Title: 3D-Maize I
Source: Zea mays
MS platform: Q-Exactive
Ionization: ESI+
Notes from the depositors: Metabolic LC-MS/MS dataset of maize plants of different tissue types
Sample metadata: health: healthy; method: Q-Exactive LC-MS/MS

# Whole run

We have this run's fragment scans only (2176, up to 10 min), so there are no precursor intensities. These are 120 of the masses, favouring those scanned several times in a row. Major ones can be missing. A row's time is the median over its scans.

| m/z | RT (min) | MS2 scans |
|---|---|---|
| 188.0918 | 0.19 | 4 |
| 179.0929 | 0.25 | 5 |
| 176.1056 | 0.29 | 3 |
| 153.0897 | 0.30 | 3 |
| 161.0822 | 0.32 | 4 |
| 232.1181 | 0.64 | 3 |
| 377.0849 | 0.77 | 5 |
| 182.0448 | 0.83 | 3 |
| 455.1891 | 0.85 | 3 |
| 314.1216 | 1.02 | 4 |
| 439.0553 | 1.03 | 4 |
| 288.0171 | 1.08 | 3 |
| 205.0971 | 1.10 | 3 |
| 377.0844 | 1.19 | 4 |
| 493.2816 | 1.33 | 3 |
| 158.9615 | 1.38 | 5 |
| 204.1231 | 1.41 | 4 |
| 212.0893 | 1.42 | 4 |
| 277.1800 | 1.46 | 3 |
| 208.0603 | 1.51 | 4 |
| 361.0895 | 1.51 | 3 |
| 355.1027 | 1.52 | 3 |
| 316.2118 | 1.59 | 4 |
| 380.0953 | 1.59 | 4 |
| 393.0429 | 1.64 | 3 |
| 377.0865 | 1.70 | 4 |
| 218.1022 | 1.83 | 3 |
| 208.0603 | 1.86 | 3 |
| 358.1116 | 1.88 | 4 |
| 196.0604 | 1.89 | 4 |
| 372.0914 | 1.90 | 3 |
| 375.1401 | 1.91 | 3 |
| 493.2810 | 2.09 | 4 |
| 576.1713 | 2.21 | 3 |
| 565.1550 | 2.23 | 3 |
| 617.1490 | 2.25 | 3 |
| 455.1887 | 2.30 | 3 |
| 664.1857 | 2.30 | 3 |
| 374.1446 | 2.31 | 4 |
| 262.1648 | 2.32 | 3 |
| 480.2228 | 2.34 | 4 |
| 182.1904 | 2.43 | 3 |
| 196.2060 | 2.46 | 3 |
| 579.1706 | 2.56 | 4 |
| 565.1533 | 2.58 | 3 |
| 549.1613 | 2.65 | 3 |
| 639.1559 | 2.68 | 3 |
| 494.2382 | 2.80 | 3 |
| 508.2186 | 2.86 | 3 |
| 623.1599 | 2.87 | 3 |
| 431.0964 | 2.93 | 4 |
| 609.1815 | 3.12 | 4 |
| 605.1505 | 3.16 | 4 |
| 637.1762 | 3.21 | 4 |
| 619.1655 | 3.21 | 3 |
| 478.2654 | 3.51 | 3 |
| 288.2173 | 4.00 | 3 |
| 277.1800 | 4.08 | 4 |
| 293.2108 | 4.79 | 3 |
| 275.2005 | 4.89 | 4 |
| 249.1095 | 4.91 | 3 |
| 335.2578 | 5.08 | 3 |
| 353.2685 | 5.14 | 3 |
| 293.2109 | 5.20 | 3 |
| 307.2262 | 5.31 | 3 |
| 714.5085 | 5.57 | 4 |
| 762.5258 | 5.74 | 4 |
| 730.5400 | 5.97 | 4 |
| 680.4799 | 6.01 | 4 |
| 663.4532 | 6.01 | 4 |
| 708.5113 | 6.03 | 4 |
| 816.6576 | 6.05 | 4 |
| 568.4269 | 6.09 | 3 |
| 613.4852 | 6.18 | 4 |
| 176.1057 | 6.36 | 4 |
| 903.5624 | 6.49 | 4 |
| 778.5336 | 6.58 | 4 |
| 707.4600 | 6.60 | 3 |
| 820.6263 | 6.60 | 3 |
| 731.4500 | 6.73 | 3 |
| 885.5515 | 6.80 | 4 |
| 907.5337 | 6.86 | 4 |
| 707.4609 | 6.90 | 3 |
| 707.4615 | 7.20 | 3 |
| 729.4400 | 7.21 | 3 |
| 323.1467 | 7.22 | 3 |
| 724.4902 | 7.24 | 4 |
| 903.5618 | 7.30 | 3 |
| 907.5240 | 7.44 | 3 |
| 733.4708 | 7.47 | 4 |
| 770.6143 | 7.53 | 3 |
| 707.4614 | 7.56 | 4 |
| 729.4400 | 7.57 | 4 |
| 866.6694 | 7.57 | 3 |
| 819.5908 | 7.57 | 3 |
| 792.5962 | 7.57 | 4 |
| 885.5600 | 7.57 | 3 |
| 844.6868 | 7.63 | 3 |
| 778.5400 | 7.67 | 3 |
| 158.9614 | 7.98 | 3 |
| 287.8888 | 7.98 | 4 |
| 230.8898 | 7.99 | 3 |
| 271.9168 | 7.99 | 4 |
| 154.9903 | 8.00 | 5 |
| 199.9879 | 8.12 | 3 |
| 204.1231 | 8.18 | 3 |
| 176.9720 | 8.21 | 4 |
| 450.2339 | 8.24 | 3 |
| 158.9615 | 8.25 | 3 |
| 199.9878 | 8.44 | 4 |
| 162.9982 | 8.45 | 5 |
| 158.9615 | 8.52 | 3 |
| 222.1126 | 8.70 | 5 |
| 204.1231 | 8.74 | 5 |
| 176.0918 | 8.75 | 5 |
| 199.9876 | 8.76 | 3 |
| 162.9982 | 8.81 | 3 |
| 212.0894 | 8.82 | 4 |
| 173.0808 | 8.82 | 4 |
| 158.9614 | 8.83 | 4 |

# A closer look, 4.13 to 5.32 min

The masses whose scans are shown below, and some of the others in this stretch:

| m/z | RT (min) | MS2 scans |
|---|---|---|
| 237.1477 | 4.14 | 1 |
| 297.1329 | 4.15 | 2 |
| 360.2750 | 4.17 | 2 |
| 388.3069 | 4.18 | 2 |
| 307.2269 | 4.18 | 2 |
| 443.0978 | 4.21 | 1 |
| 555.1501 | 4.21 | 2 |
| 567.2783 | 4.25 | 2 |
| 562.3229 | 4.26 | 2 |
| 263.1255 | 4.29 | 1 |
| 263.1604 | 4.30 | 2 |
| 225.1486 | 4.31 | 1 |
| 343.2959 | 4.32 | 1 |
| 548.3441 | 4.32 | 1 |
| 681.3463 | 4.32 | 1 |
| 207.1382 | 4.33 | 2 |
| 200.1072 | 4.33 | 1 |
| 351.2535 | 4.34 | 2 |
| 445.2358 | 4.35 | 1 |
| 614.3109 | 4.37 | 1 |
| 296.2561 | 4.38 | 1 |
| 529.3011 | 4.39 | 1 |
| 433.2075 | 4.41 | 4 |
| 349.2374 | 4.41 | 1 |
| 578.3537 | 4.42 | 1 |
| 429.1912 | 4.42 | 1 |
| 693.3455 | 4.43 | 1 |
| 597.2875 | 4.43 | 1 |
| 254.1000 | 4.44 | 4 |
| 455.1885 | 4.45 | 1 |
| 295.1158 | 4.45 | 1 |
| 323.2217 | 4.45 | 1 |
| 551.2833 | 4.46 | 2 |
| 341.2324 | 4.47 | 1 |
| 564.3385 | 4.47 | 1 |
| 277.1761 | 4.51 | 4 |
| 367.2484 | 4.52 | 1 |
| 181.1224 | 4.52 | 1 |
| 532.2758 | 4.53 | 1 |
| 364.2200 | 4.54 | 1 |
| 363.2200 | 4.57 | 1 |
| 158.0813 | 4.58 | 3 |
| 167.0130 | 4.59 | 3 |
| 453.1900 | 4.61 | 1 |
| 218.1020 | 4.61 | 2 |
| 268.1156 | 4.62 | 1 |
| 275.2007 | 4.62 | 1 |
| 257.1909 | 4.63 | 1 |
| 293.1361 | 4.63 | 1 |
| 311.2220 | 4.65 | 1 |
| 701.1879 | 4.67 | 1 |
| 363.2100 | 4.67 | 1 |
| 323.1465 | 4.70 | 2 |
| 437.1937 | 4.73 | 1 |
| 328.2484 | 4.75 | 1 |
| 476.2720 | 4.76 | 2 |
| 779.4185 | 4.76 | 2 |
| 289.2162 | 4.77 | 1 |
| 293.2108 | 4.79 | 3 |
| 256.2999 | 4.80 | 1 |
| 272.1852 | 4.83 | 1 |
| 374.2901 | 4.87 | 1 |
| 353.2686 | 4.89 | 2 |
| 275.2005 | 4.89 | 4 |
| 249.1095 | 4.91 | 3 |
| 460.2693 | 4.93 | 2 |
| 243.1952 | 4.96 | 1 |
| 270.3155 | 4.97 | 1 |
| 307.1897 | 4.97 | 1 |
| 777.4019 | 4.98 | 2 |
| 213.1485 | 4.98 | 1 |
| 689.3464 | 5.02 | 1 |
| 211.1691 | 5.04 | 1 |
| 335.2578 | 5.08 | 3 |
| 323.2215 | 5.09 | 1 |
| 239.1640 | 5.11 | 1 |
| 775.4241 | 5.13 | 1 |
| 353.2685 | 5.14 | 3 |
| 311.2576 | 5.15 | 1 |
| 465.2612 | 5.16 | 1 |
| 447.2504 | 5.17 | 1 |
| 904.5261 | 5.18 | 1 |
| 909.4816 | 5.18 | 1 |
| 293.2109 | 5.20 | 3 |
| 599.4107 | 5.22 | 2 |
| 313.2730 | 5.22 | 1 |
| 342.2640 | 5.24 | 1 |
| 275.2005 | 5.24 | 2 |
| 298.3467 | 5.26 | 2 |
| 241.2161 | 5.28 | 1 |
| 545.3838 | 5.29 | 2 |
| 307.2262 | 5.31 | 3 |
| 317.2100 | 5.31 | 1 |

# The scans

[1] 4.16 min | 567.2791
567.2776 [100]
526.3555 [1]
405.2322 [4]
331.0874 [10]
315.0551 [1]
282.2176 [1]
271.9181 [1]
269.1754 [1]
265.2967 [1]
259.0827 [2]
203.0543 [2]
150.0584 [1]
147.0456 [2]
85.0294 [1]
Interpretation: Ion formula probably C27H44NaO11+. This scan alone may not settle the call.

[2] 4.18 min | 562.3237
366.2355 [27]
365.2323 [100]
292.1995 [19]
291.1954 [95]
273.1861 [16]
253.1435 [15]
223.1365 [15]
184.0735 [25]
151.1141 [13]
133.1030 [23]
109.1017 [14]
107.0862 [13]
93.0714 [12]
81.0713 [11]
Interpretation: Ion formula probably C27H48NO11+. (p = 0.77).
Fragment ions:
- 107.0862 = C8H11+
- 109.1017 = C8H13+
- 223.1365 = C16H17N+•
- 253.1435 = C14H21O4+
- 273.1861 = C18H25O2+
- 291.1954 = C18H27O3+
- 365.2323 = C21H33O5+

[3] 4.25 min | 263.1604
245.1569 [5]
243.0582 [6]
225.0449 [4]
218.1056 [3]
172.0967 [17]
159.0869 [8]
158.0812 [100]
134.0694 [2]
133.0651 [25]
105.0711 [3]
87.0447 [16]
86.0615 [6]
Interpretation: Ion formula probably C11H23N2O5+. This scan alone may not settle the call. (p = 0.78).
Fragment ions:
- 87.0447 = C4H7O2+
- 133.0651 = C9H9O+
- 158.0812 = C7H12NO3+
- 172.0967 = C8H14NO3+ (loss of C3H9NO2)

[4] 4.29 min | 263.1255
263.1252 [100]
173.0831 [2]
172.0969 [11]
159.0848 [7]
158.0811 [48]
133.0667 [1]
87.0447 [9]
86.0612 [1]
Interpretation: The ion is C13H20NaO4+. This ion alone may not settle the call.

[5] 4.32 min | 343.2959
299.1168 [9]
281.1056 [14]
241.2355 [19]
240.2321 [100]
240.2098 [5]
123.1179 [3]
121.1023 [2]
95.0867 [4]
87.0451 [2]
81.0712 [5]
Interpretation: The ion is C19H39N2O3+. (p = 0.97). Likely class: Carboxylic acids and derivatives. This scan alone may not settle the call.
Fragment ions:
- 95.0867 = C7H11+
- 240.2321 = C15H30NO+

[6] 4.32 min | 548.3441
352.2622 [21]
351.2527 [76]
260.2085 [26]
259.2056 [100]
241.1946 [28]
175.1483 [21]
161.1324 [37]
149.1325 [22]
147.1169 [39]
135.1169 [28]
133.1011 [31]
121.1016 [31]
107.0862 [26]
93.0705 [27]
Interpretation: Tentatively the lipid MGMG 18:3;O (C27H46O10, [M+NH4]+). (p = 0.53).
Fragment ions:
- 93.0705 = C7H9+
- 107.0862 = C8H11+
- 121.1016 = C9H13+
- 133.1011 = C10H13+
- 135.1169 = C10H15+
- 147.1169 = C11H15+
- 149.1325 = C11H17+
- 161.1324 = C12H17+
- 175.1483 = C13H19+
- 241.1946 = C18H25+
- 259.2056 = C18H27O+
- 351.2527 = C21H35O4+
- 352.2622 = C21H36O4+•

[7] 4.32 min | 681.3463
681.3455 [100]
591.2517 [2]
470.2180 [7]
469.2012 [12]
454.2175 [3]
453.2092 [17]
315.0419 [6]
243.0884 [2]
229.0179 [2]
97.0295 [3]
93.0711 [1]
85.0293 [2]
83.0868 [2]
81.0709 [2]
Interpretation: Ion C33H54NaO13+, likely [M+Na]+ of C33H54O13; structure open. This ion alone may not settle the call. (p = 0.88).
Fragment ions:
- 81.0709 = C6H9+
- 85.0293 = C4H5O2+
- 97.0295 = C5H5O2+
- 453.2092 = C21H34NaO9+
- 454.2175 = C21H35NaO9+•
- 470.2180 = C23H34O10+•
- 681.3455 = precursor

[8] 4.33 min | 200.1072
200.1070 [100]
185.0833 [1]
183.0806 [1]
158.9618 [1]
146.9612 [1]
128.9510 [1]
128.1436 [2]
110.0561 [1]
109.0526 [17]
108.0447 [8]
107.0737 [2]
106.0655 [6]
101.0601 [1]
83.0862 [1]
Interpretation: Ion C13H14NO+, likely [M+H]+ of C13H13NO; structure open. (p = 0.99). Likely class: Benzene and substituted derivatives.
Chance of each structure for C13H13NO [M+H]+:
- p-(p-Toluidino)phenol, Cc1ccc(Nc2ccc(O)cc2)cc1 0.16
- 4-(2-methylanilino)phenol, Cc1ccccc1Nc1ccc(O)cc1 0.03
- other 0.81
Fragment ions:
- 106.0655 = C7H8N+ (loss of C6H6O)
- 107.0737 = C7H9N+•
- 108.0447 = C6H6NO+ (loss of C7H8)
- 109.0526 = C6H7NO+•
- 183.0806 = C13H11O+ (loss of NH3)
- 200.1070 = precursor

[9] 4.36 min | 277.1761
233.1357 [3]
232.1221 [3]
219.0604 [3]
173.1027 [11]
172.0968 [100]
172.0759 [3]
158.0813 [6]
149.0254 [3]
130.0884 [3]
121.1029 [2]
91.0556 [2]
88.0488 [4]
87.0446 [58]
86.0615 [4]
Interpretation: Ion formula probably C12H25N2O5+. (p = 0.90).
Fragment ions:
- 87.0446 = C4H7O2+
- 158.0813 = C7H12NO3+
- 172.0968 = C8H14NO3+

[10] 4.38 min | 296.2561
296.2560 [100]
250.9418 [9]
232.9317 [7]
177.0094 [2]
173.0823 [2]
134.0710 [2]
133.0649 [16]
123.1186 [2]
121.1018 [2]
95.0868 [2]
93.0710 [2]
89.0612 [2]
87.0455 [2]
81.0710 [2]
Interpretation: Ion formula probably C16H35NNaO2+. This ion alone may not settle the call.

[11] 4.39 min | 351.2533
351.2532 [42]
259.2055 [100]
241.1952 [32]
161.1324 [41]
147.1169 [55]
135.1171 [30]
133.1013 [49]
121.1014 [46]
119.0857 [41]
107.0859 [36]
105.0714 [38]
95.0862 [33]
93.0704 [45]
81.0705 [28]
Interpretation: Ion C21H35O4+, likely [M+H]+ of C21H34O4; structure open. (p = 0.92).
Fragment ions:
- 81.0705 = C6H9+
- 93.0704 = C7H9+
- 95.0862 = C7H11+
- 107.0859 = C8H11+
- 119.0857 = C9H11+
- 121.1014 = C9H13+
- 133.1013 = C10H13+
- 135.1171 = C10H15+
- 147.1169 = C11H15+
- 161.1324 = C12H17+
- 241.1952 = C18H25+
- 259.2055 = C18H27O+ (loss of C3H8O3)
- 351.2532 = precursor

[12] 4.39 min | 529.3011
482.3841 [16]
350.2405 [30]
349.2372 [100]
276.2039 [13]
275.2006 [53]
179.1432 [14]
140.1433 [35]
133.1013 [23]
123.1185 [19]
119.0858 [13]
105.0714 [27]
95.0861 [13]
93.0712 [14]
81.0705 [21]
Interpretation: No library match. Formula: undetermined. Mass differences fit C6H12O6 to 349.2372. Fragments with one fitting formula: 140.1433 C9H18N+, 133.1013 C10H13+, 119.0858 C9H11+, 95.0861 C7H11+, 81.0705 C6H9+.

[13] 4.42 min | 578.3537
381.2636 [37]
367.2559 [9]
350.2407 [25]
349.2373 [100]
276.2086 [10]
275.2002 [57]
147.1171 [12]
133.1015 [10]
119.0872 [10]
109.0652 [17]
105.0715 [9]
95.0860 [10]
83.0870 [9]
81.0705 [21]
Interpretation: Ion C28H52NO11+, likely [M+NH4]+ of C28H48O11; structure open. (p = 0.93).
Fragment ions:
- 81.0705 = C6H9+
- 95.0860 = C7H11+
- 109.0652 = C7H9O+
- 133.1015 = C10H13+
- 147.1171 = C11H15+
- 275.2002 = C18H27O2+
- 276.2086 = C18H28O2+•
- 381.2636 = C22H37O5+

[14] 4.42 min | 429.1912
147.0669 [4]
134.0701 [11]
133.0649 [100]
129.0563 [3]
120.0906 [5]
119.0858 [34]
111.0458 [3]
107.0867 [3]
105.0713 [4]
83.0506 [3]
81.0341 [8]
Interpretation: Ion formula probably C24H29O7+. This scan alone may not settle the call. (p = 0.73).
Fragment ions:
- 81.0341 = C5H5O+
- 119.0858 = C9H11+
- 133.0649 = C9H9O+

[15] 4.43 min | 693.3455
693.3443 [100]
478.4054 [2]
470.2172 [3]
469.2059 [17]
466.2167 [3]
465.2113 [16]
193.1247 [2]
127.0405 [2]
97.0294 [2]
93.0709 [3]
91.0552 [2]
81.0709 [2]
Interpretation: Ion formula probably C34H54NaO13+. (p = 0.63).
Fragment ions:
- 81.0709 = C6H9+
- 91.0552 = C7H7+
- 93.0709 = C7H9+
- 97.0294 = C5H5O2+
- 470.2172 = C23H34O10+•
- 693.3443 = precursor

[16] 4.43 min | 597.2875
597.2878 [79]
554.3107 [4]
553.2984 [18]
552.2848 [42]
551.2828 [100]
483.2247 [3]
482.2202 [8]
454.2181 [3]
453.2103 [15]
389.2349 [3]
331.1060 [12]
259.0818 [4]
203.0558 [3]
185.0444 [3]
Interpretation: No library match. Formula: undetermined. Mass differences fit CO2 to 553.2984, CH2O2 to 551.2828.

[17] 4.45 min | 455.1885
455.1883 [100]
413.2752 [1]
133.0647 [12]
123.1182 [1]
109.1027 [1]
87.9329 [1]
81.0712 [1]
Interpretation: Tentatively 1,4,7,14,17,20-hexaoxacyclohexacosane-8,13,21,26-tetrone, O=C1CCCCC(=O)OCCOCCOC(=O)CCCCC(=O)OCCOCCO1 (C20H32O10, [M+Na]+). (p = 0.61). Likely class: Carboxylic acids and derivatives. This ion alone may not settle the call.
Fragment ions:
- 133.0647 = C9H9O+
- 455.1883 = precursor

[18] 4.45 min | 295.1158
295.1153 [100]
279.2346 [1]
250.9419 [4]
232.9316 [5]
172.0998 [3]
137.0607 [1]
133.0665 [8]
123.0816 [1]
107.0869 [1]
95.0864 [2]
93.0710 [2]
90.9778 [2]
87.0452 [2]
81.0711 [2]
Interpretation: Ion formula probably C13H20NaO6+. This ion alone may not settle the call.

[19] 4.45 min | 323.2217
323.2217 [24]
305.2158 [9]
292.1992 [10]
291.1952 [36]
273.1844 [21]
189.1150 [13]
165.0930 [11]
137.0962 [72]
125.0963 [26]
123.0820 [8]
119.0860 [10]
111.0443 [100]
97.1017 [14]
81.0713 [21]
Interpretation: Tentatively the lipid FA 18:4;O2 methyl ester (C19H30O4, [M+H]+). (p = 0.52).
Fragment ions:
- 97.1017 = C7H13+
- 111.0443 = C6H7O2+
- 119.0860 = C9H11+
- 125.0963 = C8H13O+
- 137.0962 = C9H13O+
- 273.1844 = C18H25O2+
- 291.1952 = C18H27O3+ (loss of CH4O)
- 323.2217 = precursor

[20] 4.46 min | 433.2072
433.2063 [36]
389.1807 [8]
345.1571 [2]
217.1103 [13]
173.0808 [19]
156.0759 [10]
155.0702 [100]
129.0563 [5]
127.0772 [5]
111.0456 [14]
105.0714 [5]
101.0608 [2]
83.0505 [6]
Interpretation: [M+H]+ of C20H32O10; a weak lead is 1,4,7,14,17,20-hexaoxacyclohexacosane-8,13,21,26-tetrone, O=C1CCCCC(=O)OCCOCCOC(=O)CCCCC(=O)OCCOCCO1 or something close to it. (p = 0.50). Likely class: Carboxylic acids and derivatives. This scan alone may not settle the call.
Chance of each structure for C20H32O10 [M+H]+:
- 1,4,7,14,17,20-hexaoxacyclohexacosane-8,13,21,26-tetrone, O=C1CCCCC(=O)OCCOCCOC(=O)CCCCC(=O)OCCOCCO1 0.30
- other 0.70
Fragment ions:
- 155.0702 = C8H11O3+
- 173.0808 = C8H13O4+
- 389.1807 = C18H29O9+ (loss of C2H4O)
- 433.2063 = precursor

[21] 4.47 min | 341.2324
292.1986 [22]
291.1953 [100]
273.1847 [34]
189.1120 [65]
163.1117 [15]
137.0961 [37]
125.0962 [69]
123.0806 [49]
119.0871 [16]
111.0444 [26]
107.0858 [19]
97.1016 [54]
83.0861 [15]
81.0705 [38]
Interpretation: Tentatively the lipid FA 18:3;O3 methyl ester (C19H32O5, [M+H]+). (p = 0.57).
Fragment ions:
- 81.0705 = C6H9+
- 83.0861 = C6H11+
- 97.1016 = C7H13+
- 107.0858 = C8H11+
- 111.0444 = C6H7O2+
- 123.0806 = C8H11O+
- 125.0962 = C8H13O+
- 137.0961 = C9H13O+
- 163.1117 = C11H15O+
- 189.1120 = C9H17O4+
- 273.1847 = C18H25O2+
- 291.1953 = C18H27O3+

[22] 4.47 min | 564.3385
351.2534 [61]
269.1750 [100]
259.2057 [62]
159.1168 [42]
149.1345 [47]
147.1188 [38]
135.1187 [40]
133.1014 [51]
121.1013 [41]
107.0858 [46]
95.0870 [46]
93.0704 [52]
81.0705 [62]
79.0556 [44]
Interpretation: Ion C27H50NO11+, likely [M+NH4]+ of C27H46O11; structure open. (p = 0.80).
Fragment ions:
- 81.0705 = C6H9+
- 93.0704 = C7H9+
- 107.0858 = C8H11+
- 121.1013 = C9H13+
- 133.1014 = C10H13+
- 159.1168 = C12H15+
- 259.2057 = C18H27O+
- 269.1750 = C15H25O4+
- 351.2534 = C21H35O4+

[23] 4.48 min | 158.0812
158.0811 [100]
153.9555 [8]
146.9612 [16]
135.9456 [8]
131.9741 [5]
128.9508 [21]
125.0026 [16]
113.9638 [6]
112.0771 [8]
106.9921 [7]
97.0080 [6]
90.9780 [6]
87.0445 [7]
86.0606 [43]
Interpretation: The ion is C7H12NO3+. This ion alone may not settle the call.

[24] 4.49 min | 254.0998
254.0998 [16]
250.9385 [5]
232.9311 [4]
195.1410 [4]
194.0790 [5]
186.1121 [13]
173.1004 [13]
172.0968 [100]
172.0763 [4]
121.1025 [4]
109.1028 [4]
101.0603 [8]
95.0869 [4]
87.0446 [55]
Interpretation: Tentatively 2-[acetyl(2-acetyloxyethyl)amino]ethyl acetate, CC(=O)OCCN(CCOC(C)=O)C(C)=O (C10H17NO5, [M+Na]+). (p = 0.63).
Chance of each structure for C10H17NO5 [M+Na]+:
- 2-[acetyl(2-acetyloxyethyl)amino]ethyl acetate, CC(=O)OCCN(CCOC(C)=O)C(C)=O 0.63
- other 0.37
Fragment ions:
- 87.0446 = C4H7O2+
- 101.0603 = C5H9O2+
- 172.0968 = C8H14NO3+ (loss of C2H3NaO2)
- 186.1121 = C9H16NO3+ (loss of CHNaO2)
- 194.0790 = C8H13NNaO3+ (loss of C2H4O2)
- 254.0998 = precursor

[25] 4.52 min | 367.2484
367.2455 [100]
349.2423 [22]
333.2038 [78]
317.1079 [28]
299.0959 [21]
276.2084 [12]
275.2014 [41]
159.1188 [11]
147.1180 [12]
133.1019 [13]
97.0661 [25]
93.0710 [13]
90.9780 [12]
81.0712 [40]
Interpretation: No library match. Formula: undetermined. Fragments with one fitting formula: 147.1180 C11H15+, 133.1019 C10H13+.

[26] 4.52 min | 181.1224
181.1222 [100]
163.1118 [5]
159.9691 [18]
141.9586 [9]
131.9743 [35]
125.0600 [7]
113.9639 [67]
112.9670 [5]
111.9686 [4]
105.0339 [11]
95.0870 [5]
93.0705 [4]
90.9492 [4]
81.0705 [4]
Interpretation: The ion is C11H17O2+. This scan alone may not settle the call. Some main peaks are unassigned, so the spectrum may be mixed.

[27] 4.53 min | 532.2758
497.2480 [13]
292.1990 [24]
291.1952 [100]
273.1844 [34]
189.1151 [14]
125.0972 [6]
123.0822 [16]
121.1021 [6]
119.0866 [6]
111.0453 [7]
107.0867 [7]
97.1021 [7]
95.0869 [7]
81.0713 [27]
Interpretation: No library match. Formula: undetermined. Fragments with one fitting formula: 121.1021 C9H13+, 119.0866 C9H11+, 97.1021 C7H13+.

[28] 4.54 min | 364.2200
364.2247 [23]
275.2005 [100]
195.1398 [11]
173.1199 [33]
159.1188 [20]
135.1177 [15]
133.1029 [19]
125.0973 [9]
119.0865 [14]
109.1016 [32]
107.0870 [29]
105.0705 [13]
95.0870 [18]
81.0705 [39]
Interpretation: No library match. Formula: undetermined. Fragments with one fitting formula: 135.1177 C10H15+, 119.0865 C9H11+, 109.1016 C8H13+, 105.0705 C8H9+, 81.0705 C6H9+.

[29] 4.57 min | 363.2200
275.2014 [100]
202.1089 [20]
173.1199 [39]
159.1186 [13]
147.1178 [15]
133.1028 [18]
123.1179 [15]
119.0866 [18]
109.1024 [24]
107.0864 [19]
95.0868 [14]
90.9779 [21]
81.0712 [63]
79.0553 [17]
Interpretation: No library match. Formula: undetermined. Fragments with one fitting formula: 147.1178 C11H15+, 123.1179 C9H15+, 119.0866 C9H11+, 107.0864 C8H11+.

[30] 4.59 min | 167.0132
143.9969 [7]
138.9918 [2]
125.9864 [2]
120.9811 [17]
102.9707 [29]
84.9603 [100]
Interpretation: Likely inorganic or metal-containing ion. (p = 0.80)

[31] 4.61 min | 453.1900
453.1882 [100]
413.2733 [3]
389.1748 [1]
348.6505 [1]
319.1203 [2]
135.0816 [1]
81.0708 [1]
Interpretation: Ion formula probably C24H30NaO7+. This scan alone may not settle the call.

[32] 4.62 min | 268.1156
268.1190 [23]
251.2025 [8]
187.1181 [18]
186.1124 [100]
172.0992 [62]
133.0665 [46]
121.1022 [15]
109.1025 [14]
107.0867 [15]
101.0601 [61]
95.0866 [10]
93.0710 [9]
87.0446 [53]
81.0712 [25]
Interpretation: Ion formula probably C11H19NNaO5+. This ion alone may not settle the call. (p = 0.73).
Fragment ions:
- 87.0446 = C4H7O2+
- 93.0710 = C7H9+
- 95.0866 = C7H11+
- 101.0601 = C5H9O2+
- 107.0867 = C8H11+
- 121.1022 = C9H13+
- 186.1124 = C9H16NO3+ (loss of C2H3NaO2)
- 268.1190 = precursor

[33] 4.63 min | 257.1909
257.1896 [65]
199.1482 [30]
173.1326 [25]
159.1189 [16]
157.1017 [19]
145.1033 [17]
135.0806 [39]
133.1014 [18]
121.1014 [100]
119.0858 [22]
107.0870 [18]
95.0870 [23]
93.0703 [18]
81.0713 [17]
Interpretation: Ion formula probably C18H25O+. This scan alone may not settle the call. (p = 0.74).
Chance of each structure:
- CC12CCC3C(C=C4C=CCCC43C)C1CCC2=O as [M+H]+ 0.13
- Nandrolone, CC12CCC3C4CCC(=O)C=C4CCC3C1CCC2O as [M+H-H2O]+ 0.06
- other 0.81
Fragment ions:
- 93.0703 = C7H9+
- 119.0858 = C9H11+
- 121.1014 = C9H13+
- 133.1014 = C10H13+
- 135.0806 = C9H11O+
- 157.1017 = C12H13+
- 173.1326 = C13H17+ (loss of C5H8O)
- 199.1482 = C15H19+ (loss of C3H6O)
- 257.1896 = precursor

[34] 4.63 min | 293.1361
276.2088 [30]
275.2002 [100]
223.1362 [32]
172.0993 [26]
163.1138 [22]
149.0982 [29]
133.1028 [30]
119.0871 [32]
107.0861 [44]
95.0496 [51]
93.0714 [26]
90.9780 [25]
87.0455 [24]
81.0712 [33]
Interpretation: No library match. Formula: undetermined. Fragments with one fitting formula: 107.0861 C8H11+, 95.0496 C6H7O+.

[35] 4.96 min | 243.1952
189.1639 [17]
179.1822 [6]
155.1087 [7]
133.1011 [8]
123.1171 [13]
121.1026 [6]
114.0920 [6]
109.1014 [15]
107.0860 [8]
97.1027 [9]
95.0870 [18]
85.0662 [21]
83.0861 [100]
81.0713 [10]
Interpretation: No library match. Formula candidates: C14H27O3+, score 0.86. If right, neutral C14H26O3, [M+H]+. Assuming C14H27O3+: fragments: 189.1639 C14H21+, 133.1011 C10H13+, 123.1171 C9H15+, 109.1014 C8H13+, 107.0860 C8H11+, 83.0861 C6H11+. Mass differences fit 3 H2O to 189.1639.

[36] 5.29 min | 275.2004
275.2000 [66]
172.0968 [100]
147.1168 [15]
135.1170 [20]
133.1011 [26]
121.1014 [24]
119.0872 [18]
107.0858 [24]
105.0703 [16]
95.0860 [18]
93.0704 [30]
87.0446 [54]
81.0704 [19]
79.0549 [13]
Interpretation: The ion is C18H27O2+. (p = 1.00).
Fragment ions:
- 79.0549 = C6H7+
- 81.0704 = C6H9+
- 87.0446 = C4H7O2+
- 93.0704 = C7H9+
- 95.0860 = C7H11+
- 105.0703 = C8H9+
- 107.0858 = C8H11+
- 121.1014 = C9H13+
- 133.1011 = C10H13+
- 135.1170 = C10H15+
- 147.1168 = C11H15+
- 275.2000 = precursor

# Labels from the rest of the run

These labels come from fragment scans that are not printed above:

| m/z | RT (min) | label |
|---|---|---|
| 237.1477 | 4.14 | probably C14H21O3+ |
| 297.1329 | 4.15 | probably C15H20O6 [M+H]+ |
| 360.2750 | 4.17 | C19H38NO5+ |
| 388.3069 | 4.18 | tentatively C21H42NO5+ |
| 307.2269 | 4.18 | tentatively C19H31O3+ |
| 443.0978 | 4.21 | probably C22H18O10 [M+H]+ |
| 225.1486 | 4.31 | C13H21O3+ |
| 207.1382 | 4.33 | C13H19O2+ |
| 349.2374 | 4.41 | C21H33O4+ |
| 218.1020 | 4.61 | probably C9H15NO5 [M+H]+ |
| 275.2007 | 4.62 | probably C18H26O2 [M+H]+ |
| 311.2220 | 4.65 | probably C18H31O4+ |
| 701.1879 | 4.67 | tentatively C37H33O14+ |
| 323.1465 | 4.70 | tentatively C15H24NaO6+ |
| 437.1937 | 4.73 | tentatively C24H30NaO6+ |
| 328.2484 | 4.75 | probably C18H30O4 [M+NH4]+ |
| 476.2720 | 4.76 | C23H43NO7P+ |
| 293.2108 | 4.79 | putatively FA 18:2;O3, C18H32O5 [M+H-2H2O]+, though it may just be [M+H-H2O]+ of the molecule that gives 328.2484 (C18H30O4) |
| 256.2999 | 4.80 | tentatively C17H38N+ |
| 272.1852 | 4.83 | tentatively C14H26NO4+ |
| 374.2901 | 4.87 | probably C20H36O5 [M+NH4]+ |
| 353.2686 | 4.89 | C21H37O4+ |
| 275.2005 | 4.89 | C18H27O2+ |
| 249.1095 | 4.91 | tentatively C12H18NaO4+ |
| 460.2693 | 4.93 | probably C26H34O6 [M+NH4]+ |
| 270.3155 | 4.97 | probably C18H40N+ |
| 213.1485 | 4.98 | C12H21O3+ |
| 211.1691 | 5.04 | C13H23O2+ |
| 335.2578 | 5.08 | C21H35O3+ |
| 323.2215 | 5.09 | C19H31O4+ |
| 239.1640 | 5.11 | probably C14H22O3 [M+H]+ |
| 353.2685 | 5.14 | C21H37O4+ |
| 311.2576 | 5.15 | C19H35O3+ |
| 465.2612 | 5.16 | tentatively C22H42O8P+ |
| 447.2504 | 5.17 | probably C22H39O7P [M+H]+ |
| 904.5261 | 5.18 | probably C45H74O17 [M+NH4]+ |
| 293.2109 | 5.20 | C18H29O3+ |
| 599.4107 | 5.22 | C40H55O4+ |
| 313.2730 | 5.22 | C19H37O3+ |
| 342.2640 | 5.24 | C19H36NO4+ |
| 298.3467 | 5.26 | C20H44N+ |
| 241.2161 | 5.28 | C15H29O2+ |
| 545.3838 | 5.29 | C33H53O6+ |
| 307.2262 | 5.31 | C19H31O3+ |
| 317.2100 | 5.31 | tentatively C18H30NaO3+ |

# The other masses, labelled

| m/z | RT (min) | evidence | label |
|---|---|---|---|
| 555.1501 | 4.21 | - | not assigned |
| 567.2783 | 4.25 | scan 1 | tentatively C27H44NaO11+ |
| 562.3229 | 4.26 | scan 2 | tentatively C27H48NO11+ |
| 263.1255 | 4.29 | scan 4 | probably C13H20NaO4+ |
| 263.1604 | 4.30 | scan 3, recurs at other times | tentatively C11H23N2O5+ (perhaps background, or a peak's tail) |
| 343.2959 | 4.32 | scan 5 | probably C19H39N2O3+ |
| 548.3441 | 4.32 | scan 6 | tentatively MGMG 18:3;O, C27H46O10 [M+NH4]+ |
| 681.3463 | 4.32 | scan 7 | probably C33H54O13 [M+Na]+ |
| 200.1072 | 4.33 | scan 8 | probably C13H13NO [M+H]+ |
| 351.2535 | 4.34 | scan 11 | probably C21H34O4 [M+H]+ |
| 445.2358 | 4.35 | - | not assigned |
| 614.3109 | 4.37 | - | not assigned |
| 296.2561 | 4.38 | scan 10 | tentatively C16H35NNaO2+ |
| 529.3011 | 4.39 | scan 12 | not assigned |
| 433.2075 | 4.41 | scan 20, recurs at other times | tentatively 1,4,7,14,17,20-hexaoxacyclohexacosane-8,13,21,26-tetrone or an isomer, C20H32O10 [M+H]+, usually a lab contaminant (perhaps background, or a peak's tail) |
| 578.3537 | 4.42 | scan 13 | probably C28H48O11 [M+NH4]+ |
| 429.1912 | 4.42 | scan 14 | tentatively C24H29O7+ |
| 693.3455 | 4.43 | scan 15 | tentatively C34H54NaO13+ |
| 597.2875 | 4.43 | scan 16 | not assigned |
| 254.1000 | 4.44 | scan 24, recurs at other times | tentatively 2-[acetyl(2-acetyloxyethyl)amino]ethyl acetate, C10H17NO5 [M+Na]+, usually a lab contaminant (perhaps background, or a peak's tail) |
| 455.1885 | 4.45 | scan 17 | tentatively 1,4,7,14,17,20-hexaoxacyclohexacosane-8,13,21,26-tetrone, C20H32O10 [M+Na]+, usually a lab contaminant |
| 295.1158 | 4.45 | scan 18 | tentatively C13H20NaO6+ |
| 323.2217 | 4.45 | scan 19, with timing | tentatively FA 18:4;O2 methyl ester, C19H30O4 [M+H]+, though it may just be [M+H-H2O]+ of the molecule that gives 341.2324 (tentatively FA 18:3;O3 methyl ester) |
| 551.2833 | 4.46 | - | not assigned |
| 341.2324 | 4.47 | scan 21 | tentatively FA 18:3;O3 methyl ester, C19H32O5 [M+H]+ |
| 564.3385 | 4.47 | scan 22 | probably C27H46O11 [M+NH4]+ |
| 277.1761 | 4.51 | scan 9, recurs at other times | tentatively C12H25N2O5+ (perhaps background, or a peak's tail) |
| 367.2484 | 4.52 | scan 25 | not assigned |
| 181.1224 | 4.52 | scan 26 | probably C11H17O2+ (the spectrum may be mixed) |
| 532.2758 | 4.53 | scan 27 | not assigned |
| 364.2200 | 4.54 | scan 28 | not assigned |
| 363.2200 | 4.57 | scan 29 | not assigned |
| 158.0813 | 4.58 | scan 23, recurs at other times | probably C7H12NO3+ (perhaps background, or a peak's tail) |
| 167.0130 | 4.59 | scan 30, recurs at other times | probably an inorganic or metal-containing ion (perhaps background, or a peak's tail) |
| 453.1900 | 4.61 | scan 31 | tentatively C24H30NaO7+ |
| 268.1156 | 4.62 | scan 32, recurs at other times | tentatively C11H19NNaO5+ (perhaps background, or a peak's tail) |
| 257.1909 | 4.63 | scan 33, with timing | probably [M+H-H2O]+ of the molecule that gives 275.2007 (C18H26O2) |
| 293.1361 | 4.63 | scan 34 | not assigned |
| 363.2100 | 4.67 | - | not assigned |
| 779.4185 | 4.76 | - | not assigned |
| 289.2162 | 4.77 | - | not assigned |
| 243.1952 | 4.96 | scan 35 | not assigned |
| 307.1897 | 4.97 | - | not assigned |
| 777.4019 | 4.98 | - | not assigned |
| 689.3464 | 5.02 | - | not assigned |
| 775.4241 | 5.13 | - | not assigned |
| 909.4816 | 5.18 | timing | probably [M+Na]+ of the molecule that gives 904.5261 (C45H74O17) |
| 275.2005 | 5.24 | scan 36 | C18H27O2+ |

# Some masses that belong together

- At 4.62 min, 2 masses probably come from one molecule, C18H26O2: 275.2007 [M+H]+ and 257.1909 [M+H-H2O]+.
- At 5.18 min, 2 masses probably come from one molecule, C45H74O17: 904.5261 [M+NH4]+ and 909.4816 [M+Na]+.